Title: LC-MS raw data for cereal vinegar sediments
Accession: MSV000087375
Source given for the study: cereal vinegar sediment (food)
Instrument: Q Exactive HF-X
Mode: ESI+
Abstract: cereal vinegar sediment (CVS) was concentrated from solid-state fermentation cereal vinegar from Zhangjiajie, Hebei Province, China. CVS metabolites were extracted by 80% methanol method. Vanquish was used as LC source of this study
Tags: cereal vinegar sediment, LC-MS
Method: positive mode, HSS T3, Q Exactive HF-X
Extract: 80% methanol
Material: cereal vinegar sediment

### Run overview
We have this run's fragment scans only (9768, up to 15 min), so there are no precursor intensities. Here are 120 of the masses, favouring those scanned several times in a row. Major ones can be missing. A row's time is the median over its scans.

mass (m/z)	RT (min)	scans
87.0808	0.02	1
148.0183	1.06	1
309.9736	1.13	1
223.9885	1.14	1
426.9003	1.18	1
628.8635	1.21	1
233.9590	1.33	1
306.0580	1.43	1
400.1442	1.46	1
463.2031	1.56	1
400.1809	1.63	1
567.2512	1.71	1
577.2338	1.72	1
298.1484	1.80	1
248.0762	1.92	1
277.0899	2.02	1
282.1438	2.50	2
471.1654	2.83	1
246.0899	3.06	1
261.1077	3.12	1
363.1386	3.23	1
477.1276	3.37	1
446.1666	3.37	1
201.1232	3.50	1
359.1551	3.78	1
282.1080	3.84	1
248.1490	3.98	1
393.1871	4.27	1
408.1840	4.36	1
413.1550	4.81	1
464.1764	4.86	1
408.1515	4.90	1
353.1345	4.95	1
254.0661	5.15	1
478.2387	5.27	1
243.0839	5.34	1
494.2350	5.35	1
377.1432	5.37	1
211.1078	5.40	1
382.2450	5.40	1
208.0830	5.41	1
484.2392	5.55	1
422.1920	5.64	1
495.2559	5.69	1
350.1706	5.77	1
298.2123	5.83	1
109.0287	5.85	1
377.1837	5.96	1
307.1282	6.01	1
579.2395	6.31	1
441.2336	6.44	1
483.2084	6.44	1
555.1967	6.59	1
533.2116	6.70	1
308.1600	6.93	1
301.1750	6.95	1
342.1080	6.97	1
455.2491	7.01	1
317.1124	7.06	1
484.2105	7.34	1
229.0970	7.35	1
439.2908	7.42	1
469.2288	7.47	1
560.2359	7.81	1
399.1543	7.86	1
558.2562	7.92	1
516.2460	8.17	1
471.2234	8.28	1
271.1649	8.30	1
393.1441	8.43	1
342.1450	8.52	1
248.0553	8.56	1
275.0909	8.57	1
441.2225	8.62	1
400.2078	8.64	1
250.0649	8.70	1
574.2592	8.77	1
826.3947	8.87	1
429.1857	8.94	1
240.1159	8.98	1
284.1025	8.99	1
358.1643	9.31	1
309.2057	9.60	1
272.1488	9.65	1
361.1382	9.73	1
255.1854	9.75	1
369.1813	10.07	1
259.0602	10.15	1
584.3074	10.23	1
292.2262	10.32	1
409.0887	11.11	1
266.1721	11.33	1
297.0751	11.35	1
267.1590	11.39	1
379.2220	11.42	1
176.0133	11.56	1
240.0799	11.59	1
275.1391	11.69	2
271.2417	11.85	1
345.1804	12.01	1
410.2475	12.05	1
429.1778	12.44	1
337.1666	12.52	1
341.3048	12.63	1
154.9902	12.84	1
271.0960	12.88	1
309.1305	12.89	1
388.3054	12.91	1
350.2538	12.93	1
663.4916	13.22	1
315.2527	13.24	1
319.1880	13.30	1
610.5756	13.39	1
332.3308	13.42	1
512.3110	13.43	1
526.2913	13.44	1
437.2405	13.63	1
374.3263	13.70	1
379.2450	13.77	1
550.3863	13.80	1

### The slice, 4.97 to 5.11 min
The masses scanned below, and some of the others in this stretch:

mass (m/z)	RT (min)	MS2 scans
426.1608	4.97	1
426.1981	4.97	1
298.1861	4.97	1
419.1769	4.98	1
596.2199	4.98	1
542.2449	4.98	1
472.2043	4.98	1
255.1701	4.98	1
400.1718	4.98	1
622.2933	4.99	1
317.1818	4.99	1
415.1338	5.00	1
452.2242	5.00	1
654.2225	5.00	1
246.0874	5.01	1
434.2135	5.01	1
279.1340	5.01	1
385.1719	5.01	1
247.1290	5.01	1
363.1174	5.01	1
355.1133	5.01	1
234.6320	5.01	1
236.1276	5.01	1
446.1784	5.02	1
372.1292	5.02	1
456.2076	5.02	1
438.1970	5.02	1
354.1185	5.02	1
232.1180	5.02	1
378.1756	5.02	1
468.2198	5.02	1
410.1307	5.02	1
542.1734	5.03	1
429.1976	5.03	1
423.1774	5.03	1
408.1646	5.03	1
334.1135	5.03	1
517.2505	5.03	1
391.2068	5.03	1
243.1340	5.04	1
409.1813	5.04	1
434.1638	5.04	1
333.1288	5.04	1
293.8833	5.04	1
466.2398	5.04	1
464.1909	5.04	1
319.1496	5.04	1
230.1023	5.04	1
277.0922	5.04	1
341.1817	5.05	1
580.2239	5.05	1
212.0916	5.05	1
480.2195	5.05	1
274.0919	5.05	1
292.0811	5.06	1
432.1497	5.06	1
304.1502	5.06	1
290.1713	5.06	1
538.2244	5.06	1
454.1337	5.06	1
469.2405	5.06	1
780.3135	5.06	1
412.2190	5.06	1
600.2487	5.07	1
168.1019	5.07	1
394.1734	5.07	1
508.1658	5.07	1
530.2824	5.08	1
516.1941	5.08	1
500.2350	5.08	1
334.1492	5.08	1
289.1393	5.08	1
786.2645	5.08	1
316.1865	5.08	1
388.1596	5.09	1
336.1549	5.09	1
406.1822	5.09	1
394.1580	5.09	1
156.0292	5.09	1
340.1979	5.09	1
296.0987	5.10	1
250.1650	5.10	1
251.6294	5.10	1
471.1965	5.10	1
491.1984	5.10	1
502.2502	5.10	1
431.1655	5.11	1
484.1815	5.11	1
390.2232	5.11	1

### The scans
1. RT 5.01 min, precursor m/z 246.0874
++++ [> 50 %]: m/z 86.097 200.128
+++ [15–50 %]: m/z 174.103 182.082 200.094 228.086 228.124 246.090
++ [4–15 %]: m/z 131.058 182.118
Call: Fragments with one fitting formula: 174.103 C10H12N3+. No confident formula. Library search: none.

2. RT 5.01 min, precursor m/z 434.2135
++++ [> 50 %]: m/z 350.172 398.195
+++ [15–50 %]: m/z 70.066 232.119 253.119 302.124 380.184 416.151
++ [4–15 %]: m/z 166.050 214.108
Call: Neutral losses: 2 H2O to 398.195, 3 H2O to 380.184. Fragments with one fitting formula: 70.066 C4H8N+. No confident formula. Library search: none.

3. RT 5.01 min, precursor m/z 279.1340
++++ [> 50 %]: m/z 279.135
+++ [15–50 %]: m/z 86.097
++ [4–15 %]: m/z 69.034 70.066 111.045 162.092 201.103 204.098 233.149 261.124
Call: Best ion formula, uncertain: C14H19N2O4+. This scan alone may not settle the call. (p = 0.80).
Fragment ions:
279.135: C14H19N2O4+ precursor
261.124: C14H17N2O3+
201.103: C12H13N2O+
162.092: C10H12NO+
111.045: C6H7O2+
86.097: C5H12N+
70.066: C4H8N+
69.034: C4H5O+

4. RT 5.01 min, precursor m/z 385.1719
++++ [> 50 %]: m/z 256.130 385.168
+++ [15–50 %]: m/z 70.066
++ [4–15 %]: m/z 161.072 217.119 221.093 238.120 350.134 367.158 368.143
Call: Neutral losses: C5H7NO3 to 256.130. Ranked ion formulas (unconfirmed): C16H25N4O7+ 0.54. Top candidate: [M+H]+ of C16H24N4O7. Under C16H25N4O7+: assigned ions: 256.130 C11H18N3O4+, 238.120 C11H16N3O3+, 221.093 C11H13N2O3+, 217.119 C9H17N2O4+, 161.072 C9H9N2O+, 70.066 C4H8N+. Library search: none.

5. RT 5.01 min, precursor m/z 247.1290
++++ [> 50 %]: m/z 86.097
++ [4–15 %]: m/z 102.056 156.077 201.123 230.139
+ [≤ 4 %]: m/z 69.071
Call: C10H19N2O5+; most likely C10H18N2O5 as [M+H]+. No structure assigned. (p = 0.95). Likely class: Carboxylic acids and derivatives.
Fragment ions:
201.123: C9H17N2O3+
102.056: C4H8NO2+
86.097: C5H12N+
Ranked candidates for C10H18N2O5 [M+H]+:
Ile-Asp, CCC(C)C(N)C(=O)NC(CC(=O)O)C(=O)O, p=0.46
Leu-Asp, CC(C)CC(N)C(=O)NC(CC(=O)O)C(=O)O, p=0.06
none of these, p=0.48

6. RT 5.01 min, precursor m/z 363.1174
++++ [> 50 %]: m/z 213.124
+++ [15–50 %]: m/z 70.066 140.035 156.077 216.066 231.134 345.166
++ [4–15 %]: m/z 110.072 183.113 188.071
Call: Fragments with one fitting formula: 156.077 C6H10N3O2+, 140.035 C6H6NO3+, 110.072 C5H8N3+. Ranked ion formulas (unconfirmed): C11H20N6O6P+ 0.16. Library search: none.

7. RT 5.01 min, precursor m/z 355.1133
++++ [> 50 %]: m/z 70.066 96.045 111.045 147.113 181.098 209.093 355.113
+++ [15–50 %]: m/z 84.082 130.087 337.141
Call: Best ion formula, uncertain: C15H19N2O8+. (p = 0.54).
Fragment ions:
355.113: C15H19N2O8+ precursor
209.093: C10H13N2O3+
181.098: C9H13N2O2+
130.087: C6H12NO2+
111.045: C6H7O2+
96.045: C5H6NO+
84.082: C5H10N+
70.066: C4H8N+

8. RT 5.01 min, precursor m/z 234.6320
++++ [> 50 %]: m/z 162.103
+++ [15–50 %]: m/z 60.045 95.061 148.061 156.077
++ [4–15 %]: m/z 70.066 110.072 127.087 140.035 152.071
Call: No confident formula. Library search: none.

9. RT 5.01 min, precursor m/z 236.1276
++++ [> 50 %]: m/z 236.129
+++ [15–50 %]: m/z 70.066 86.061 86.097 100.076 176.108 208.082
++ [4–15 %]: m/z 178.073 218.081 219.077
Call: Best ion formula, uncertain: C13H18NO3+. (p = 0.82).
Fragment ions:
236.129: C13H18NO3+ precursor
176.108: C11H14NO+
100.076: C5H10NO+
86.097: C5H12N+
86.061: C4H8NO+
70.066: C4H8N+

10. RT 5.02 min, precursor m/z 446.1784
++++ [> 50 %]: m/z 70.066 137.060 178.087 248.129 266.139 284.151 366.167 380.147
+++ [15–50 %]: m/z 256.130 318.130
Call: Fragments with one fitting formula: 70.066 C4H8N+. Ranked ion formulas (unconfirmed): C21H29NNaO8+ 0.26. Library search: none.

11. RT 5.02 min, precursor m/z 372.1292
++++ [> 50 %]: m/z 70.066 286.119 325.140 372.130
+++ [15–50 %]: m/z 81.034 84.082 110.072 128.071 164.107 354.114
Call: Best ion formula, uncertain: C16H22NO9+. (p = 0.63).
Fragment ions:
372.130: C16H22NO9+ precursor
164.107: C10H14NO+
128.071: C6H10NO2+
84.082: C5H10N+
81.034: C5H5O+
70.066: C4H8N+

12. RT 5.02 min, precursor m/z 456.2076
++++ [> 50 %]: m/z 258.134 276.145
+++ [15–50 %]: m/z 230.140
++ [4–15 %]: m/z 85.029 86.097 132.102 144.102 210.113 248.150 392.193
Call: C18H34NO12+; most likely C18H33NO12 as [M+H]+. No structure assigned. (p = 0.98).
Fragment ions:
392.193: C17H30NO9+
276.145: C12H22NO6+
258.134: C12H20NO5+
248.150: C11H22NO5+
230.140: C11H20NO4+
210.113: C11H16NO3+
144.102: C7H14NO2+
132.102: C6H14NO2+
86.097: C5H12N+
85.029: C4H5O2+
Ranked candidates for C18H33NO12 [M+H]+:
CC(C)CC(NCC1(O)OCC(O)C(OC2OC(CO)C(O)C(O)C2O)C1O)C(=O)O, p=0.23
CC(C)CC(NCC1(O)OC(CO)C(OC2OC(CO)C(O)C(O)C2O)C1O)C(=O)O, p=0.13
none of these, p=0.64

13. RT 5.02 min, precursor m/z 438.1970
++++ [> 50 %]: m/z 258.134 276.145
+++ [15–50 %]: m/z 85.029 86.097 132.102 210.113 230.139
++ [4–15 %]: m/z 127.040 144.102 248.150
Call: Composition C18H32NO11+; not identified further. (p = 0.92).
Fragment ions:
276.145: C12H22NO6+
258.134: C12H20NO5+
248.150: C11H22NO5+
230.139: C11H20NO4+
210.113: C11H16NO3+
144.102: C7H14NO2+
132.102: C6H14NO2+
127.040: C6H7O3+
86.097: C5H12N+
85.029: C4H5O2+
Ranked candidates for C18H33NO12 [M+H-H2O]+:
CC(C)CC(NCC1(O)OC(CO)C(OC2OC(CO)C(O)C(O)C2O)C1O)C(=O)O, p=0.10
CC(C)CC(NCC1(O)OCC(O)C(OC2OC(CO)C(O)C(O)C2O)C1O)C(=O)O, p=0.04
none of these, p=0.86

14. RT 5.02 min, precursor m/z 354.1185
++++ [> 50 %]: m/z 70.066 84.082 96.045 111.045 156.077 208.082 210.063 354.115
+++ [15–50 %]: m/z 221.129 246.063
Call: Fragments with one fitting formula: 156.077 C6H10N3O2+, 111.045 C6H7O2+, 96.045 C5H6NO+, 84.082 C5H10N+, 70.066 C4H8N+. No confident formula. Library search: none.

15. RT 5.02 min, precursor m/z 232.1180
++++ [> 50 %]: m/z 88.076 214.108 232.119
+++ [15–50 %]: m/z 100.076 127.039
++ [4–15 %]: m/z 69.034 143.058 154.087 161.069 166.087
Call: Composition C10H18NO5+; not identified further. (p = 1.00).
Fragment ions:
232.119: C10H18NO5+ precursor
214.108: C10H16NO4+
166.087: C9H12NO2+
154.087: C8H12NO2+
127.039: C6H7O3+
100.076: C5H10NO+
88.076: C4H10NO+
69.034: C4H5O+

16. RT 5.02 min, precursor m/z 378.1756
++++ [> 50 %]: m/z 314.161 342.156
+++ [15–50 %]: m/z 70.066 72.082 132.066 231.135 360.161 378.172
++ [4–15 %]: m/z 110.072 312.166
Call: Best ion formula, uncertain: C16H28NO9+. (p = 0.88).
Fragment ions:
342.156: C16H24NO7+
314.161: C15H24NO6+
312.166: C12H26NO8+
132.066: C5H10NO3+
72.082: C4H10N+
70.066: C4H8N+

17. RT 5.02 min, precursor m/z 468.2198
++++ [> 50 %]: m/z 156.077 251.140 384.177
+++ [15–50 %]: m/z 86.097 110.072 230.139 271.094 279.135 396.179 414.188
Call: Fragments with one fitting formula: 156.077 C6H10N3O2+, 110.072 C5H8N3+, 86.097 C5H12N+. No confident formula. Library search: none.

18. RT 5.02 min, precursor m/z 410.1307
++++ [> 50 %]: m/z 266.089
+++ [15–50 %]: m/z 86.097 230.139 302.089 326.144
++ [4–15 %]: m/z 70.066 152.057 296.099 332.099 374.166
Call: Fragments with one fitting formula: 86.097 C5H12N+, 70.066 C4H8N+. No confident formula. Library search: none.

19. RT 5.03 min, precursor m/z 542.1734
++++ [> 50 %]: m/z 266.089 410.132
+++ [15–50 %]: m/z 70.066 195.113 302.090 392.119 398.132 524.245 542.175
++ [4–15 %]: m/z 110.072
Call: Neutral losses: C5H8O4 to 410.132. Fragments with one fitting formula: 110.072 C5H8N3+, 70.066 C4H8N+. No confident formula. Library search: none.

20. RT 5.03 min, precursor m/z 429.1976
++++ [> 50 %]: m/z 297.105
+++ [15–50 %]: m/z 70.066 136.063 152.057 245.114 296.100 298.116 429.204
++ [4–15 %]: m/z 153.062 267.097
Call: Fragments with one fitting formula: 136.063 C5H6N5+, 70.066 C4H8N+. No confident formula. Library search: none.

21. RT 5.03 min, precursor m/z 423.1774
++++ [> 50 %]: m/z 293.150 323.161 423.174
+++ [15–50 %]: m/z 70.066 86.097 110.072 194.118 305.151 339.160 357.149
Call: Fragments with one fitting formula: 110.072 C5H8N3+, 86.097 C5H12N+, 70.066 C4H8N+. Ranked ion formulas (unconfirmed): C21H23N6O4+ 0.16. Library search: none.

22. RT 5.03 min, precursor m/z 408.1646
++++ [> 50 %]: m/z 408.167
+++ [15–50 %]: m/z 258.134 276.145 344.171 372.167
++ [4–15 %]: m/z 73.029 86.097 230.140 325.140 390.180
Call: Best ion formula, uncertain: C20H26NO8+. (p = 0.56).
Fragment ions:
408.167: C20H26NO8+ precursor
276.145: C12H22NO6+
258.134: C12H20NO5+
230.140: C11H20NO4+
86.097: C5H12N+
73.029: C3H5O2+

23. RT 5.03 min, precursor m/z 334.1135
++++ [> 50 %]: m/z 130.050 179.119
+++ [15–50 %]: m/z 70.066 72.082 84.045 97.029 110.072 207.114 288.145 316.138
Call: Fragments with one fitting formula: 130.050 C5H8NO3+, 110.072 C5H8N3+, 97.029 C5H5O2+, 84.045 C4H6NO+, 70.066 C4H8N+. No confident formula. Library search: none.

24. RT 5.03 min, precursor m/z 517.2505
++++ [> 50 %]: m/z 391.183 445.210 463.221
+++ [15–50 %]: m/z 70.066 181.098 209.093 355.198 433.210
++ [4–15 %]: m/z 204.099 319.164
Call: Neutral losses: 3 H2O to 463.221, C6H10O5 to 355.198. Ranked ion formulas (unconfirmed): C22H37N4O10+ 0.09. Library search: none.

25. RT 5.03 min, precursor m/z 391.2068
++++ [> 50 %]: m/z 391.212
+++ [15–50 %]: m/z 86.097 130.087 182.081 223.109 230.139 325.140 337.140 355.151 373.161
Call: Fragments with one fitting formula: 130.087 C6H12NO2+, 86.097 C5H12N+. No confident formula. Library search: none.

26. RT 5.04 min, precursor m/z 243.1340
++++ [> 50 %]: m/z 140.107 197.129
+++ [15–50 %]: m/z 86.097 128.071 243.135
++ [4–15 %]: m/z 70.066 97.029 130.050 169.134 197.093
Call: C11H19N2O4+; most likely C11H18N2O4 as [M+H]+. No structure assigned. (p = 0.86). Likely class: Carboxylic acids and derivatives.
Fragment ions:
243.135: C11H19N2O4+ precursor
197.129: C10H17N2O2+
197.093: C9H13N2O3+
169.134: C9H17N2O+
140.107: C8H14NO+
130.050: C5H8NO3+
128.071: C6H10NO2+
97.029: C5H5O2+
86.097: C5H12N+
70.066: C4H8N+

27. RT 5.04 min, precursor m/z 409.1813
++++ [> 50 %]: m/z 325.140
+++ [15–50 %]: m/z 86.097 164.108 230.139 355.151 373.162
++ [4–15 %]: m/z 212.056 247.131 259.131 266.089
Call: C16H29N2O10+; most likely C16H28N2O10 as [M+H]+. No structure assigned. (p = 0.95). Likely class: Carboxylic acids and derivatives.
Fragment ions:
373.162: C16H25N2O8+
355.151: C16H23N2O7+
325.140: C15H21N2O6+
266.089: C9H16NO8+
259.131: C11H19N2O5+
247.131: C10H19N2O5+
230.139: C11H20NO4+
212.056: C9H10NO5+
164.108: C10H14NO+
86.097: C5H12N+

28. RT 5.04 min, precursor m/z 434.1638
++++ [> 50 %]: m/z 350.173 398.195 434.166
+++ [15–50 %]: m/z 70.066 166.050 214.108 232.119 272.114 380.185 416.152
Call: Best ion formula, uncertain: C17H25N5NaO7+. Another ion of the same compound would help confirm this. (p = 0.69).
Fragment ions:
434.166: C17H25N5NaO7+ precursor
350.173: C17H24N3O5+
166.050: C8H8NO3+
70.066: C4H8N+

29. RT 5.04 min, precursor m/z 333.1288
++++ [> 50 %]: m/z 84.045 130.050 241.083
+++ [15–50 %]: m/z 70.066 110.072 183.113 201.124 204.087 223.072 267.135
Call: Formula C13H20N2O8 ([M+H]+), rings plus double bonds: 5. No structure assigned.
Fragment ions:
241.083: C10H13N2O5+
223.072: C10H11N2O4+
204.087: C8H14NO5+
201.124: C9H17N2O3+
183.113: C9H15N2O2+
130.050: C5H8NO3+
84.045: C4H6NO+
70.066: C4H8N+

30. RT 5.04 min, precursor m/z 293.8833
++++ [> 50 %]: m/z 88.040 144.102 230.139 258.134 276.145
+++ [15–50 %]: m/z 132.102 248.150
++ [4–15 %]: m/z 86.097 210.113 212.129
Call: Fragments with one fitting formula: 88.040 C3H6NO2+, 86.097 C5H12N+. No confident formula. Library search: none.

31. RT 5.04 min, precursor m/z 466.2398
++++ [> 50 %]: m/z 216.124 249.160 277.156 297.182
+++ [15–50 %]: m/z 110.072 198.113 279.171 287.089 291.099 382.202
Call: Fragments with one fitting formula: 110.072 C5H8N3+. No confident formula. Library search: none.

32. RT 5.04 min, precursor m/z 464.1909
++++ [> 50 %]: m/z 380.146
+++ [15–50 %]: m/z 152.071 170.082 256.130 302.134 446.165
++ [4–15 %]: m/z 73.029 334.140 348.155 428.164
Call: Fragments with one fitting formula: 170.082 C8H12NO3+, 152.071 C8H10NO2+. No confident formula. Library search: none.

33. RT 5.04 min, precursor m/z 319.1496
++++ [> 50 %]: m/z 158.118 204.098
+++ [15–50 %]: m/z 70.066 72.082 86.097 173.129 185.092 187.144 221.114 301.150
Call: Best ion formula, uncertain: C13H23N2O7+. (p = 0.52).
Fragment ions:
221.114: C8H17N2O5+
187.144: C9H19N2O2+
185.092: C8H13N2O3+
173.129: C8H17N2O2+
158.118: C8H16NO2+
86.097: C5H12N+
72.082: C4H10N+
70.066: C4H8N+

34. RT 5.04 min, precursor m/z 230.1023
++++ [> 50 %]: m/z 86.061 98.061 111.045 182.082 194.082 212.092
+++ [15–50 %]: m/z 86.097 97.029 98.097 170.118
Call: Composition C10H16NO5+; not identified further. (p = 1.00).
Fragment ions:
212.092: C10H14NO4+
194.082: C10H12NO3+
182.082: C9H12NO3+
111.045: C6H7O2+
98.097: C6H12N+
98.061: C5H8NO+
97.029: C5H5O2+
86.097: C5H12N+
86.061: C4H8NO+

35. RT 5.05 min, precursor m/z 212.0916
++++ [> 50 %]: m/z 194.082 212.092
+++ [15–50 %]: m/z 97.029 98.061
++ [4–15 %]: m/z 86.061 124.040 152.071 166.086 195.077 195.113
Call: Composition C10H14NO4+; not identified further. (p = 1.00).
Fragment ions:
212.092: C10H14NO4+ precursor
194.082: C10H12NO3+
166.086: C9H12NO2+
152.071: C8H10NO2+
124.040: C6H6NO2+
98.061: C5H8NO+
97.029: C5H5O2+
86.061: C4H8NO+

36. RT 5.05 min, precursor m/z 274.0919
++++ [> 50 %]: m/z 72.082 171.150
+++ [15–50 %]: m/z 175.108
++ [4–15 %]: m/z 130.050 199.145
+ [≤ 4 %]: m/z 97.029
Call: Best ion formula, uncertain: C11H16NO7+. This scan alone may not settle the call. Much of the strong signal is not assigned to this ion.

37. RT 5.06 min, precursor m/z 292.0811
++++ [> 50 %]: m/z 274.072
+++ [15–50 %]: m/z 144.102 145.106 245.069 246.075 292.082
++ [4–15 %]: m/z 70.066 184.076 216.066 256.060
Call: C14H14NO6+; most likely C14H13NO6 as [M+H]+. No structure assigned. (p = 0.85).
Fragment ions:
292.082: C14H14NO6+ precursor
274.072: C14H12NO5+
245.069: C13H11NO4+•
216.066: C12H10NO3+
184.076: C12H10NO+
70.066: C4H8N+

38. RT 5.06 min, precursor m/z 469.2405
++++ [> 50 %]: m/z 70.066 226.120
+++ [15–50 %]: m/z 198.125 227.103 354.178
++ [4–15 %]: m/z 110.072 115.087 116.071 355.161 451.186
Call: C20H33N6O7+; most likely C20H32N6O7 as [M+H]+. No structure assigned. (p = 0.96). Likely class: Polypeptides.
Fragment ions:
354.178: C15H24N5O5+
227.103: C10H15N2O4+
226.120: C10H16N3O3+
198.125: C9H16N3O2+
116.071: C5H10NO2+
115.087: C5H11N2O+
110.072: C5H8N3+
70.066: C4H8N+
Ranked candidates for C20H32N6O7 [M+H]+:
NC(=O)CCC(NC(=O)C1CCCN1)C(=O)NC(CCC(N)=O)C(=O)N1CCCC1C(=O)O (in silico), p=0.16
none of these, p=0.84

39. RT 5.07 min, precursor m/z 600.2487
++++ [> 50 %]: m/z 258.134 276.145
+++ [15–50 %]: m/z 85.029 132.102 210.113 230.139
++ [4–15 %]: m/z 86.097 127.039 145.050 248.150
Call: Composition C24H42NO16+; not identified further. (p = 0.99).
Fragment ions:
276.145: C12H22NO6+
258.134: C12H20NO5+
248.150: C11H22NO5+
230.139: C11H20NO4+
210.113: C11H16NO3+
145.050: C6H9O4+
132.102: C6H14NO2+
127.039: C6H7O3+
86.097: C5H12N+
85.029: C4H5O2+

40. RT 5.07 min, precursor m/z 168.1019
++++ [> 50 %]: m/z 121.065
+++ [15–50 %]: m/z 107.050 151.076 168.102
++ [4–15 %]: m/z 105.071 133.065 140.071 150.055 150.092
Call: Composition C9H14NO2+; not identified further. (p = 1.00).
Fragment ions:
168.102: C9H14NO2+ precursor
151.076: C9H11O2+
150.092: C9H12NO+
140.071: C7H10NO2+
133.065: C9H9O+
121.065: C8H9O+
107.050: C7H7O+
105.071: C8H9+

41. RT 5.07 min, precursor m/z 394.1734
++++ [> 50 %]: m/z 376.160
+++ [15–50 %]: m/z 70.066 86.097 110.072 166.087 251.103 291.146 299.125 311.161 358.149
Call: Fragments with one fitting formula: 110.072 C5H8N3+, 86.097 C5H12N+. No confident formula. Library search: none.

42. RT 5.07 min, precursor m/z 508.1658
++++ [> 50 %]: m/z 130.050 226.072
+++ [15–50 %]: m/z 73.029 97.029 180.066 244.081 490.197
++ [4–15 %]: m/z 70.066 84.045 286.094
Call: Composition C20H30NO14+; not identified further. (p = 0.96).
Fragment ions:
286.094: C12H16NO7+
226.072: C10H12NO5+
180.066: C9H10NO3+
130.050: C5H8NO3+
97.029: C5H5O2+
84.045: C4H6NO+
73.029: C3H5O2+
70.066: C4H8N+

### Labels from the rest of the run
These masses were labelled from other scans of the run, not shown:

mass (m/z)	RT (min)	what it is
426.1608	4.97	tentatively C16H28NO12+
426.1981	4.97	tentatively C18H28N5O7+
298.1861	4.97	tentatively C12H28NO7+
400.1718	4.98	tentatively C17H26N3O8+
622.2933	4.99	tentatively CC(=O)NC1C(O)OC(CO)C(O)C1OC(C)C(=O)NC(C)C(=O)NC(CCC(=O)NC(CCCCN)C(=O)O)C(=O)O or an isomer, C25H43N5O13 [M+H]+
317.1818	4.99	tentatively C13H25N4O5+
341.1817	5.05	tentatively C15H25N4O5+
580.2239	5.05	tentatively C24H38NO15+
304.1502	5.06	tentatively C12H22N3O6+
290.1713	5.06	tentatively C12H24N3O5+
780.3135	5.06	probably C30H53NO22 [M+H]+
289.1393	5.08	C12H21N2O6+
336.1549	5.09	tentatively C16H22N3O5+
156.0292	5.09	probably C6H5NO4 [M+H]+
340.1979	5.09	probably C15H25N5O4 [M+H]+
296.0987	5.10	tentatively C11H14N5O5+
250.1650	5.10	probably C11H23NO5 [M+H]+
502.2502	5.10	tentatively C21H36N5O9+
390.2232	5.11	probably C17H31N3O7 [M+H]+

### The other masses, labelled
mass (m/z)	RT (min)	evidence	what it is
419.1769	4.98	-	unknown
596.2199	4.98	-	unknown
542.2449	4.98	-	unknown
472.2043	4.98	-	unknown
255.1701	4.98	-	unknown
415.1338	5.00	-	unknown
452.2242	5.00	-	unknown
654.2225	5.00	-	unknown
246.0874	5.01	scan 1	unknown
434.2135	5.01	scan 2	unknown
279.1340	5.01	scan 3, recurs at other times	tentatively C14H19N2O4+ (perhaps background, or a peak's tail)
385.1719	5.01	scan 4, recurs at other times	unknown (perhaps background, or a peak's tail)
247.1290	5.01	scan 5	probably C10H18N2O5 [M+H]+
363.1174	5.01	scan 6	unknown
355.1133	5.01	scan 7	tentatively C15H19N2O8+
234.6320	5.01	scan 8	unknown
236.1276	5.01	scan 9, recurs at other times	tentatively C13H18NO3+ (perhaps background, or a peak's tail)
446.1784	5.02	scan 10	unknown
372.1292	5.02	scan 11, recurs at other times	tentatively C16H22NO9+ (perhaps background, or a peak's tail)
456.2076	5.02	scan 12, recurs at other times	probably C18H33NO12 [M+H]+ (perhaps background, or a peak's tail)
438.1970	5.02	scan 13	C18H32NO11+
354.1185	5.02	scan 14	unknown
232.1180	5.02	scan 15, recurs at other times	C10H18NO5+ (perhaps background, or a peak's tail)
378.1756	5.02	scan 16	tentatively C16H28NO9+
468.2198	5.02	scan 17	unknown
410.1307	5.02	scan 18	unknown
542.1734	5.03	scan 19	unknown
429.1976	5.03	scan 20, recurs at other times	unknown (perhaps background, or a peak's tail)
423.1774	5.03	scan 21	unknown
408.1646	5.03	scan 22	tentatively C20H26NO8+
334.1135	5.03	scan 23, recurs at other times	unknown (perhaps background, or a peak's tail)
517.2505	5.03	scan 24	unknown
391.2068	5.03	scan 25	unknown
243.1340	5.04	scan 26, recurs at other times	probably C11H18N2O4 [M+H]+ (perhaps background, or a peak's tail)
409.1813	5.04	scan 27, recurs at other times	probably C16H28N2O10 [M+H]+ (perhaps background, or a peak's tail)
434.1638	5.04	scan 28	tentatively C17H25N5NaO7+
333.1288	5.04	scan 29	probably C13H20N2O8 [M+H]+
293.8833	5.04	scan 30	unknown
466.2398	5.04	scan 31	unknown
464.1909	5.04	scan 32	unknown
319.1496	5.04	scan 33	tentatively C13H23N2O7+
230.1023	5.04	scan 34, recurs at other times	C10H16NO5+ (perhaps background, or a peak's tail)
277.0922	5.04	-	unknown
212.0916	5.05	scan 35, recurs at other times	C10H14NO4+ (perhaps background, or a peak's tail)
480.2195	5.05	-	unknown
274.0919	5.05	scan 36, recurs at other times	tentatively C11H16NO7+ (the spectrum may be mixed) (perhaps background, or a peak's tail)
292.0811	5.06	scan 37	probably C14H13NO6 [M+H]+
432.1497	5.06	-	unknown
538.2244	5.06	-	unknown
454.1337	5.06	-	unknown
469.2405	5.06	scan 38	probably C20H32N6O7 [M+H]+
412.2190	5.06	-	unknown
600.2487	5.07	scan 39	C24H42NO16+
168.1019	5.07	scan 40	C9H14NO2+
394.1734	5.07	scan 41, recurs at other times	unknown (perhaps background, or a peak's tail)
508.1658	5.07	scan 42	C20H30NO14+
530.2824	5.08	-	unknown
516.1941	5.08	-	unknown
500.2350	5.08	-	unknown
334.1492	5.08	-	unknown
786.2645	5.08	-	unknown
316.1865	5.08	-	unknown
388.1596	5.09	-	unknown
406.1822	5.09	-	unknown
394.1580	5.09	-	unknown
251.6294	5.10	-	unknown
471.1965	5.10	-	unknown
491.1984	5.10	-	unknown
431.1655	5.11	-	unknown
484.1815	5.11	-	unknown